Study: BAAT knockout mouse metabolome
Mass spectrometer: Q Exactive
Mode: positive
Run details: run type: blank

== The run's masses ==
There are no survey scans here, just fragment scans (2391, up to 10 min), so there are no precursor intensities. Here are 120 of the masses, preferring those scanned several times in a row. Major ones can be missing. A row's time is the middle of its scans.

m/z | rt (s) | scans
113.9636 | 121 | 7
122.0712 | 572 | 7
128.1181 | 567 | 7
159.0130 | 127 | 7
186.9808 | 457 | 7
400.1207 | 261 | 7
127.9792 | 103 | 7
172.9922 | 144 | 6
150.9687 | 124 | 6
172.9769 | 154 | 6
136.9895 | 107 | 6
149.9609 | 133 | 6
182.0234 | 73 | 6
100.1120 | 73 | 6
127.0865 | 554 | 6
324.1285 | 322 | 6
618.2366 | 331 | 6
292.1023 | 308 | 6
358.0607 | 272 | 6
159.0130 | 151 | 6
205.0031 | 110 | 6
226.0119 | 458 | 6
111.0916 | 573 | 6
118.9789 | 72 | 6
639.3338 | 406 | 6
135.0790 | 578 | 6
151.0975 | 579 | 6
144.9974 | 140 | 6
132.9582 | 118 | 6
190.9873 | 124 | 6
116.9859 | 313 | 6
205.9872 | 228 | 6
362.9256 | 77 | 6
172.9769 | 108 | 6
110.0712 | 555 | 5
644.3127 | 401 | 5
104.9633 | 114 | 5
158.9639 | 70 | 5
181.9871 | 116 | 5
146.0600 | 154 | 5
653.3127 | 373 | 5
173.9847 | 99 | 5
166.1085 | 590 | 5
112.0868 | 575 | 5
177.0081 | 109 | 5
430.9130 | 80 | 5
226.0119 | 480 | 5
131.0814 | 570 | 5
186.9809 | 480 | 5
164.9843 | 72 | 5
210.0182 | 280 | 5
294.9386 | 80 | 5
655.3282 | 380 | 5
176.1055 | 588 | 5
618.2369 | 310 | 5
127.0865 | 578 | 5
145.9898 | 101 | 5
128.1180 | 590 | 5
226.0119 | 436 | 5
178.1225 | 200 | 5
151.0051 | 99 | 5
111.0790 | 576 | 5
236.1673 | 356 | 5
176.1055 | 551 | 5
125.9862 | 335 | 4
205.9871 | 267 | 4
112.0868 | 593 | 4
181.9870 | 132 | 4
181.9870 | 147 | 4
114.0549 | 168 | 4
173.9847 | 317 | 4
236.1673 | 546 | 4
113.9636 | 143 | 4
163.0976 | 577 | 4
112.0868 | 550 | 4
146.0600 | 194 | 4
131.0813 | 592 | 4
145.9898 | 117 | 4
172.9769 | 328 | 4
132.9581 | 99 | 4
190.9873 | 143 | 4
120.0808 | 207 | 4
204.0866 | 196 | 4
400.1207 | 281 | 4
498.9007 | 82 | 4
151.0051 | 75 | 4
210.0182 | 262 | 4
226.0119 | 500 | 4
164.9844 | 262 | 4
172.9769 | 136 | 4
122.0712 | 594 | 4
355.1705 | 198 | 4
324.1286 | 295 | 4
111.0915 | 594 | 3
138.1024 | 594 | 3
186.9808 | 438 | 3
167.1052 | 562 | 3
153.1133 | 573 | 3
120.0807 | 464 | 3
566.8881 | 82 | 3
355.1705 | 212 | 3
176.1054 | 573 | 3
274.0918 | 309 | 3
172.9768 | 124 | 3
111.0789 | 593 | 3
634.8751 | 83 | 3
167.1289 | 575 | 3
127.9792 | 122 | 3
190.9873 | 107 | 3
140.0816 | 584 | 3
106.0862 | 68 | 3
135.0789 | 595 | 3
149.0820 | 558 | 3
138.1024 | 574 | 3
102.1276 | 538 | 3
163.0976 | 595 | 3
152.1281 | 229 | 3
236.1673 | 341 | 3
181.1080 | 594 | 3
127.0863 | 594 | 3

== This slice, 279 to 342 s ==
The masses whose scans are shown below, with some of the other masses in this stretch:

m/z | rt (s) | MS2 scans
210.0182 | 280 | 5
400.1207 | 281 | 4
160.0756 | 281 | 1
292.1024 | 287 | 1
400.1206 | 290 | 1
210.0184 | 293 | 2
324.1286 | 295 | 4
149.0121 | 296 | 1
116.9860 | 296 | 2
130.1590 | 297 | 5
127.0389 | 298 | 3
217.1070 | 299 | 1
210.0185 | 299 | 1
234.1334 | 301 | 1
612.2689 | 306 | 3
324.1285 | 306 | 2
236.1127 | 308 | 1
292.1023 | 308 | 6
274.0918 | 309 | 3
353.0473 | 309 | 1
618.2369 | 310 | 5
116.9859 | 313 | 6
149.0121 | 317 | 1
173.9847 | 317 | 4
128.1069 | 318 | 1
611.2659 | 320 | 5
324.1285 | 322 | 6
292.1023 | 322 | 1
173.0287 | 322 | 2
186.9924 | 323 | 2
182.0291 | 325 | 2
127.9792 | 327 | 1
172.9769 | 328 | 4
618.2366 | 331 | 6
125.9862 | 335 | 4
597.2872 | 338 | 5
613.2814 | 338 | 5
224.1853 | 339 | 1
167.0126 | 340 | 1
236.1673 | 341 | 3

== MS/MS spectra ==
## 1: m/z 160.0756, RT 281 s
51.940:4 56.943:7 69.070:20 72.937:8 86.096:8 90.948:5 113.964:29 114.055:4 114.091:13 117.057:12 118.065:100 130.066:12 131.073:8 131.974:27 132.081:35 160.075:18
[M+H]+ of C10H9NO; best candidate, uncertain: Indole-3-acetaldehyde, O=CCc1c[nH]c2ccccc12. Likely class: Indoles and derivatives.
Possible structures for C10H9NO [M+H]+ (probability):
- Indole-3-acetaldehyde, O=CCc1c[nH]c2ccccc12, p=0.57
- something else, p=0.43
Fragment ions:
- 160.075 C10H10NO+ (precursor)
- 132.081 C9H10N+
- 130.066 C9H8N+
- 118.065 C8H8N+
- 117.057 C8H7N+•

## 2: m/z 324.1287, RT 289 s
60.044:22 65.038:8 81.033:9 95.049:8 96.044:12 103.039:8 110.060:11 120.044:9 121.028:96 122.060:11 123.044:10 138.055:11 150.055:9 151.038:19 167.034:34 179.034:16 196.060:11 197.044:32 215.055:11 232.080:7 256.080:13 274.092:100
[M+H]+ of C12H21NO9; a weak lead is COC1(C(=O)O)CC(O)C(NC(C)=O)C(C(O)C(O)CO)O1 or something close to it. Likely class: Organooxygen compounds.
Possible structures for C12H21NO9 [M+H]+ (probability):
- COC1(C(=O)O)CC(O)C(NC(C)=O)C(C(O)C(O)CO)O1, p=0.39
- COC(CO)C(O)C1OC(O)(C(=O)O)CC(O)C1NC(C)=O, p=0.09
- COCC(O)C(O)C1OC(O)(C(=O)O)CC(O)C1NC(C)=O, p=0.04
- something else, p=0.48
Fragment ions:
- 274.092 C11H16NO7+
- 215.055 C9H11O6+
- 197.044 C9H9O5+
- 196.060 C9H10NO4+
- 179.034 C9H7O4+
- 167.034 C8H7O4+
- 151.038 C8H7O3+
- 150.055 C8H8NO2+
- 138.055 C7H8NO2+
- 123.044 C7H7O2+
- 122.060 C7H8NO+
- 121.028 C7H5O2+
- 120.044 C7H6NO+
- 110.060 C6H8NO+
- 103.039 C4H7O3+
- 96.044 C5H6NO+
- 95.049 C6H7O+
- 81.033 C5H5O+
- 65.038 C5H5+
- 60.044 C2H6NO+

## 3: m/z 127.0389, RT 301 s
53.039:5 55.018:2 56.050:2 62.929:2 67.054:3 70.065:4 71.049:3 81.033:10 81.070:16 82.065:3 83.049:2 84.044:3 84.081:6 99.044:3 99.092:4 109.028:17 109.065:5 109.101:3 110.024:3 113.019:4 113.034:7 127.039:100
Mass differences fit H2O to 109.028, CO to 99.044, CH2O2 to 81.033, C2H2O3 to 53.039. Low-mass fragments fit 113.034 C4H5N2O2+, 109.028 C6H5O2+, 99.044 C5H7O2+, 83.049 C5H7O+, 81.033 C5H5O+, 71.049 C4H7O+, 67.054 C5H7+, 55.018 C3H3O+, 53.039 C4H5+.

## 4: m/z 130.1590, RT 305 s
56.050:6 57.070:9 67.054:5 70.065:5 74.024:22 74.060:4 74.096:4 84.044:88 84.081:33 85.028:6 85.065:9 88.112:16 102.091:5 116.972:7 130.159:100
The ion is C8H20N+.

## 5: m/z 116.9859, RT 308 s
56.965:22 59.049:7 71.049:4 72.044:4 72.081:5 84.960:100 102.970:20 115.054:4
Likely inorganic or metal-containing ion.

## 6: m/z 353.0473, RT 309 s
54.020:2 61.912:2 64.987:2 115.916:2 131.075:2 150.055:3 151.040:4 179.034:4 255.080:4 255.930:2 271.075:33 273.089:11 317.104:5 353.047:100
Tentative formulas, best first: C11H17N2O7S2+, score 0.11.

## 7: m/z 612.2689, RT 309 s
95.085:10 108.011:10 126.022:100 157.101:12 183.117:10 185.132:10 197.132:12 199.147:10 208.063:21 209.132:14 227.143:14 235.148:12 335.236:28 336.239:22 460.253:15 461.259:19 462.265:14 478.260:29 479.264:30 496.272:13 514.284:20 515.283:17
Ion C26H47N2O10S2+, likely [M+NH4]+ of C26H43NO10S2; structure open. What was isolated is the M+1 isotope of that ion.

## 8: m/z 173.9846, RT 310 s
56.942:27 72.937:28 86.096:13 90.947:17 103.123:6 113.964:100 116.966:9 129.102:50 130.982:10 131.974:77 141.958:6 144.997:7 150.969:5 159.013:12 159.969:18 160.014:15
Likely iron adduct ion: FeC4H8NO3+.

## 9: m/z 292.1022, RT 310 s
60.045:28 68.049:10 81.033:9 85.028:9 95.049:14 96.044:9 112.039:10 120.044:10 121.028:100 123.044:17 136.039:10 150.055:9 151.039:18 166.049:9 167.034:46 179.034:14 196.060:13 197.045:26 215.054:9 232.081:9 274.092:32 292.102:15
The ion is C11H18NO8+.
Fragment ions:
- 292.102 C11H18NO8+ (precursor)
- 274.092 C11H16NO7+
- 232.081 C9H14NO6+
- 215.054 C9H11O6+
- 197.045 C9H9O5+
- 196.060 C9H10NO4+
- 179.034 C9H7O4+
- 167.034 C8H7O4+
- 166.049 C8H8NO3+
- 151.039 C8H7O3+
- 150.055 C8H8NO2+
- 136.039 C7H6NO2+
- 123.044 C7H7O2+
- 121.028 C7H5O2+
- 120.044 C7H6NO+
- 112.039 C5H6NO2+
- 96.044 C5H6NO+
- 95.049 C6H7O+
- 85.028 C4H5O2+
- 81.033 C5H5O+
- 68.049 C4H6N+
- 60.045 C2H6NO+

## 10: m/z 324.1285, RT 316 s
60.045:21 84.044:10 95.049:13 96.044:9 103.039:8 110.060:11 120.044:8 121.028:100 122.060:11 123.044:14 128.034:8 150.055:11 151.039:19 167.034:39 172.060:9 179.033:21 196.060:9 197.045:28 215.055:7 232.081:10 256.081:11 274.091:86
[M+H]+ of C12H21NO9; a weak lead is COC1(C(=O)O)CC(O)C(NC(C)=O)C(C(O)C(O)CO)O1 or something close to it. Likely class: Organooxygen compounds.
Possible structures for C12H21NO9 [M+H]+ (probability):
- COC1(C(=O)O)CC(O)C(NC(C)=O)C(C(O)C(O)CO)O1, p=0.39
- COC(CO)C(O)C1OC(O)(C(=O)O)CC(O)C1NC(C)=O, p=0.09
- COCC(O)C(O)C1OC(O)(C(=O)O)CC(O)C1NC(C)=O, p=0.04
- something else, p=0.48
Fragment ions:
- 274.091 C11H16NO7+
- 256.081 C11H14NO6+
- 232.081 C9H14NO6+
- 215.055 C9H11O6+
- 197.045 C9H9O5+
- 196.060 C9H10NO4+
- 179.033 C9H7O4+
- 172.060 C7H10NO4+
- 167.034 C8H7O4+
- 151.039 C8H7O3+
- 150.055 C8H8NO2+
- 128.034 C5H6NO3+
- 123.044 C7H7O2+
- 122.060 C7H8NO+
- 121.028 C7H5O2+
- 120.044 C7H6NO+
- 110.060 C6H8NO+
- 103.039 C4H7O3+
- 96.044 C5H6NO+
- 95.049 C6H7O+
- 84.044 C4H6NO+
- 60.045 C2H6NO+

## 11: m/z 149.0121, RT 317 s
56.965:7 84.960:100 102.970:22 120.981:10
Likely calcium adduct ion: CaC3H9O4+.

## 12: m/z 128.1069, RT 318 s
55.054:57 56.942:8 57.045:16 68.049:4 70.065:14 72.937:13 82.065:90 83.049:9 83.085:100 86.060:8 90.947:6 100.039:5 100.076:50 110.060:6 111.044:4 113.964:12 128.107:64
[M+H]+ of C7H13NO; best candidate, uncertain: N-Cyclohexylformamide, O=CNC1CCCCC1.
Possible structures for C7H13NO [M+H]+ (probability):
- N-Cyclohexylformamide, O=CNC1CCCCC1, p=0.55
- something else, p=0.45
Fragment ions:
- 128.107 C7H14NO+ (precursor)
- 100.076 C5H10NO+
- 86.060 C4H8NO+
- 83.085 C6H11+
- 83.049 C5H7O+
- 82.065 C5H8N+
- 70.065 C4H8N+
- 68.049 C4H6N+
- 55.054 C4H7+

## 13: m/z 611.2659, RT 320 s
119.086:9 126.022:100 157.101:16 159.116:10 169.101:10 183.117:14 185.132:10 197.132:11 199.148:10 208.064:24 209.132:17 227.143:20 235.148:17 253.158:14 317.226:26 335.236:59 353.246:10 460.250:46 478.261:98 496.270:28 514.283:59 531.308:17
Ion C26H47N2O10S2+, likely [M+NH4]+ of C26H43NO10S2; structure open.
Possible structures for C26H43NO10S2 [M+NH4]+ (probability):
- CC(CCC(=O)NCCS(=O)(=O)O)C1CCC2C3C(=O)CC4CC(OS(=O)(=O)O)CCC4(C)C3CC(O)C12C (in silico), p=0.06
- CC(CCC(=O)NCCS(=O)(=O)O)C1CCC2C3C(OS(=O)(=O)O)CC4CC(=O)CCC4(C)C3CC(O)C12C (in silico), p=0.04
- something else, p=0.90
Fragment ions:
- 531.308 C26H47N2O7S+
- 514.283 C26H44NO7S+
- 353.246 C16H37N2O4S+
- 227.143 C16H19O+
- 208.064 C7H14NO4S+
- 199.148 C15H19+
- 197.132 C15H17+
- 185.132 C14H17+
- 183.117 C14H15+
- 169.101 C13H13+
- 159.116 C12H15+
- 157.101 C12H13+
- 126.022 C2H8NO3S+
- 119.086 C9H11+

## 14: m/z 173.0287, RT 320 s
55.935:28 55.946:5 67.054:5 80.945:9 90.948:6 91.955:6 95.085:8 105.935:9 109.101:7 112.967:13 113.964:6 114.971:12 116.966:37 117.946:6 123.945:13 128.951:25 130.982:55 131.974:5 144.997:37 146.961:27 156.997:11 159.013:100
Likely inorganic or metal-containing ion.

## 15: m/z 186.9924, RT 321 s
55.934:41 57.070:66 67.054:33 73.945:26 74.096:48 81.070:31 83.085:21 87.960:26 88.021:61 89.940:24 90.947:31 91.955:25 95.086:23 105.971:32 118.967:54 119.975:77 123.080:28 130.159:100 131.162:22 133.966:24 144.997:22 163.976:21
Likely inorganic or metal-containing ion. A better scan would help confirm this.

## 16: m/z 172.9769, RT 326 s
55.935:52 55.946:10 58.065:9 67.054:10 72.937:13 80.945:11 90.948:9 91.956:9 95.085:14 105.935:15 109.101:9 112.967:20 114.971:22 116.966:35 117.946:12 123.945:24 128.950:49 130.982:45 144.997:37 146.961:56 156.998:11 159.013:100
Likely inorganic or metal-containing ion.

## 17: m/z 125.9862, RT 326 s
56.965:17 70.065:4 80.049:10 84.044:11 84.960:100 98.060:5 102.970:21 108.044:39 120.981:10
Likely calcium adduct ion: CaC3H4NO2+.

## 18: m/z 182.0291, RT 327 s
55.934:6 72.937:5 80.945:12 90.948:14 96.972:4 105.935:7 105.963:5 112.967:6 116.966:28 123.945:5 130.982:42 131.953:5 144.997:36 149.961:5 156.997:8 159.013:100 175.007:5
Likely inorganic or metal-containing ion.

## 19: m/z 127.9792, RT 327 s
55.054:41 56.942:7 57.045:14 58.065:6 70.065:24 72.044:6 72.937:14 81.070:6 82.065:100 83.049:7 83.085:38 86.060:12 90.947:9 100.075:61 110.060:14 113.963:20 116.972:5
Unknown.

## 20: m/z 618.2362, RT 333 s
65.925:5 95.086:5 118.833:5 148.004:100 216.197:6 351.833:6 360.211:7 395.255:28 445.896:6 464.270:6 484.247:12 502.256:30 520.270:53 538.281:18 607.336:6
[M+Na]+ of C26H45NO10S2; a weak lead is 3-Sulfocholyltaurine, CC(CCC(=O)NCCS(=O)(=O)O)C1CCC2C3C(O)CC4CC(OS(=O)(=O)O)CCC4(C)C3CC(O)C12C or something close to it. Likely class: Steroids and steroid derivatives.
Possible structures for C26H45NO10S2 [M+Na]+ (probability):
- 3-Sulfocholyltaurine, CC(CCC(=O)NCCS(=O)(=O)O)C1CCC2C3C(O)CC4CC(OS(=O)(=O)O)CCC4(C)C3CC(O)C12C, p=0.13
- CC(CCC(=O)NCCS(=O)(=O)O)C1CCC2C3C(OS(=O)(=O)O)CC4CC(O)CCC4(C)C3CC(O)C12C, p=0.09
- CC(CCC(=O)NCCS(=O)(=O)O)C1CCC2C3C(OS(=O)(=O)O)C(O)C4CC(O)CCC4(C)C3CCC12C, p=0.07
- something else, p=0.71
Fragment ions:
- 538.281 C26H45NNaO7S+
- 520.270 C26H43NNaO6S+
- 95.086 C7H11+

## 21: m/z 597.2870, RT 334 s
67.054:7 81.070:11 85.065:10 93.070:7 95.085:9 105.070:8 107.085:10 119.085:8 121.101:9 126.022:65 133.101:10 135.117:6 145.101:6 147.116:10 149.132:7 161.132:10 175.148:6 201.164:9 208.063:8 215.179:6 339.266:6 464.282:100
The ion is C26H49N2O9S2+.

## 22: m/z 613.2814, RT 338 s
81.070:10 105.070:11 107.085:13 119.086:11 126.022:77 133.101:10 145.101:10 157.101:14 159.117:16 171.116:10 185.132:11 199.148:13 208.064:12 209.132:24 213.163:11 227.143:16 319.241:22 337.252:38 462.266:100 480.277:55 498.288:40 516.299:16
The ion is C26H49N2O10S2+. Likely class: Steroids and steroid derivatives.
Fragment ions:
- 516.299 C26H46NO7S+
- 227.143 C16H19O+
- 213.163 C16H21+
- 208.064 C7H14NO4S+
- 199.148 C15H19+
- 185.132 C14H17+
- 171.116 C13H15+
- 159.117 C12H15+
- 157.101 C12H13+
- 145.101 C11H13+
- 133.101 C10H13+
- 126.022 C2H8NO3S+
- 119.086 C9H11+
- 107.085 C8H11+
- 105.070 C8H9+
- 81.070 C6H9+

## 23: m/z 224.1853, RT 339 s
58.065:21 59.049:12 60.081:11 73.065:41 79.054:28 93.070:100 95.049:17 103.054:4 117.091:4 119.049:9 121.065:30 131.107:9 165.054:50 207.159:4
Best ion formula, uncertain: C10H26NO4+.
Fragment ions:
- 207.159 C10H23O4+
- 131.107 C7H15O2+
- 117.091 C6H13O2+
- 95.049 C6H7O+
- 93.070 C7H9+
- 79.054 C6H7+
- 73.065 C4H9O+
- 59.049 C3H7O+

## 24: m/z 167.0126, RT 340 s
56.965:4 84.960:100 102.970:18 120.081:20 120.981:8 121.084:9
Likely calcium adduct ion: CaC5H7N2O2+.

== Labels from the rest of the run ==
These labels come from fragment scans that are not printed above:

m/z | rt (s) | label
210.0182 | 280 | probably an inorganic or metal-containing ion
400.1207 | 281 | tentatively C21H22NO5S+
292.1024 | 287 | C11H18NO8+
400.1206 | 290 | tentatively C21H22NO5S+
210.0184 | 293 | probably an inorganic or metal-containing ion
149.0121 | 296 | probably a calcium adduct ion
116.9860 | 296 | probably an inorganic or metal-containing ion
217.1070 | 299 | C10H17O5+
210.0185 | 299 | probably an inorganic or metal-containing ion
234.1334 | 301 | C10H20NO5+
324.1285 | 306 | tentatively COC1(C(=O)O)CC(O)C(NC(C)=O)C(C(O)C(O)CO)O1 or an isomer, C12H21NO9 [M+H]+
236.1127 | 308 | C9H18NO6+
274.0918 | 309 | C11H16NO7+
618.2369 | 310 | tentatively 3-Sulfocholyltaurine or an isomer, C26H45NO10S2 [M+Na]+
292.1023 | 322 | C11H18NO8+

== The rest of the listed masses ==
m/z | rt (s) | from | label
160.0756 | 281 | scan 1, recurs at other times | tentatively Indole-3-acetaldehyde, C10H9NO [M+H]+ (perhaps background, or a peak's tail)
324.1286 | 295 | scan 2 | tentatively COC1(C(=O)O)CC(O)C(NC(C)=O)C(C(O)C(O)CO)O1 or an isomer, C12H21NO9 [M+H]+
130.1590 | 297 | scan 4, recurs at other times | probably C8H20N+ (perhaps background, or a peak's tail)
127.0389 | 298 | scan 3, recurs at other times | unknown (perhaps background, or a peak's tail)
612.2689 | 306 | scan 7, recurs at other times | perhaps an isotope peak of C26H47N2O10S2+ (perhaps background, or a peak's tail)
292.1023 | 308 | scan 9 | C11H18NO8+
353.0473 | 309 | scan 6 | unknown
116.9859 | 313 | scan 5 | probably an inorganic or metal-containing ion
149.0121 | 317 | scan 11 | probably a calcium adduct ion
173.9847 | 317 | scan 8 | probably an iron adduct ion
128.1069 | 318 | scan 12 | tentatively N-Cyclohexylformamide, C7H13NO [M+H]+
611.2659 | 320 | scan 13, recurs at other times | probably C26H43NO10S2 [M+NH4]+ (perhaps background, or a peak's tail)
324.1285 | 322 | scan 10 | tentatively COC1(C(=O)O)CC(O)C(NC(C)=O)C(C(O)C(O)CO)O1 or an isomer, C12H21NO9 [M+H]+
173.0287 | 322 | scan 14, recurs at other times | probably an inorganic or metal-containing ion (perhaps background, or a peak's tail)
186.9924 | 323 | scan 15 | probably an inorganic or metal-containing ion
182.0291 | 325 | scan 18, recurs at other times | probably an inorganic or metal-containing ion (perhaps background, or a peak's tail)
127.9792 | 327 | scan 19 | unknown
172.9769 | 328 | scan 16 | probably an inorganic or metal-containing ion
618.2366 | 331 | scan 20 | tentatively 3-Sulfocholyltaurine or an isomer, C26H45NO10S2 [M+Na]+
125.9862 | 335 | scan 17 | probably a calcium adduct ion
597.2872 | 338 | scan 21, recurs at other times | probably C26H49N2O9S2+ (perhaps background, or a peak's tail)
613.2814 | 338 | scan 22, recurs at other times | C26H49N2O10S2+ (perhaps background, or a peak's tail)
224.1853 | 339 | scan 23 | tentatively C10H26NO4+
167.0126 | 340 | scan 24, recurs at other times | probably a calcium adduct ion (perhaps background, or a peak's tail)
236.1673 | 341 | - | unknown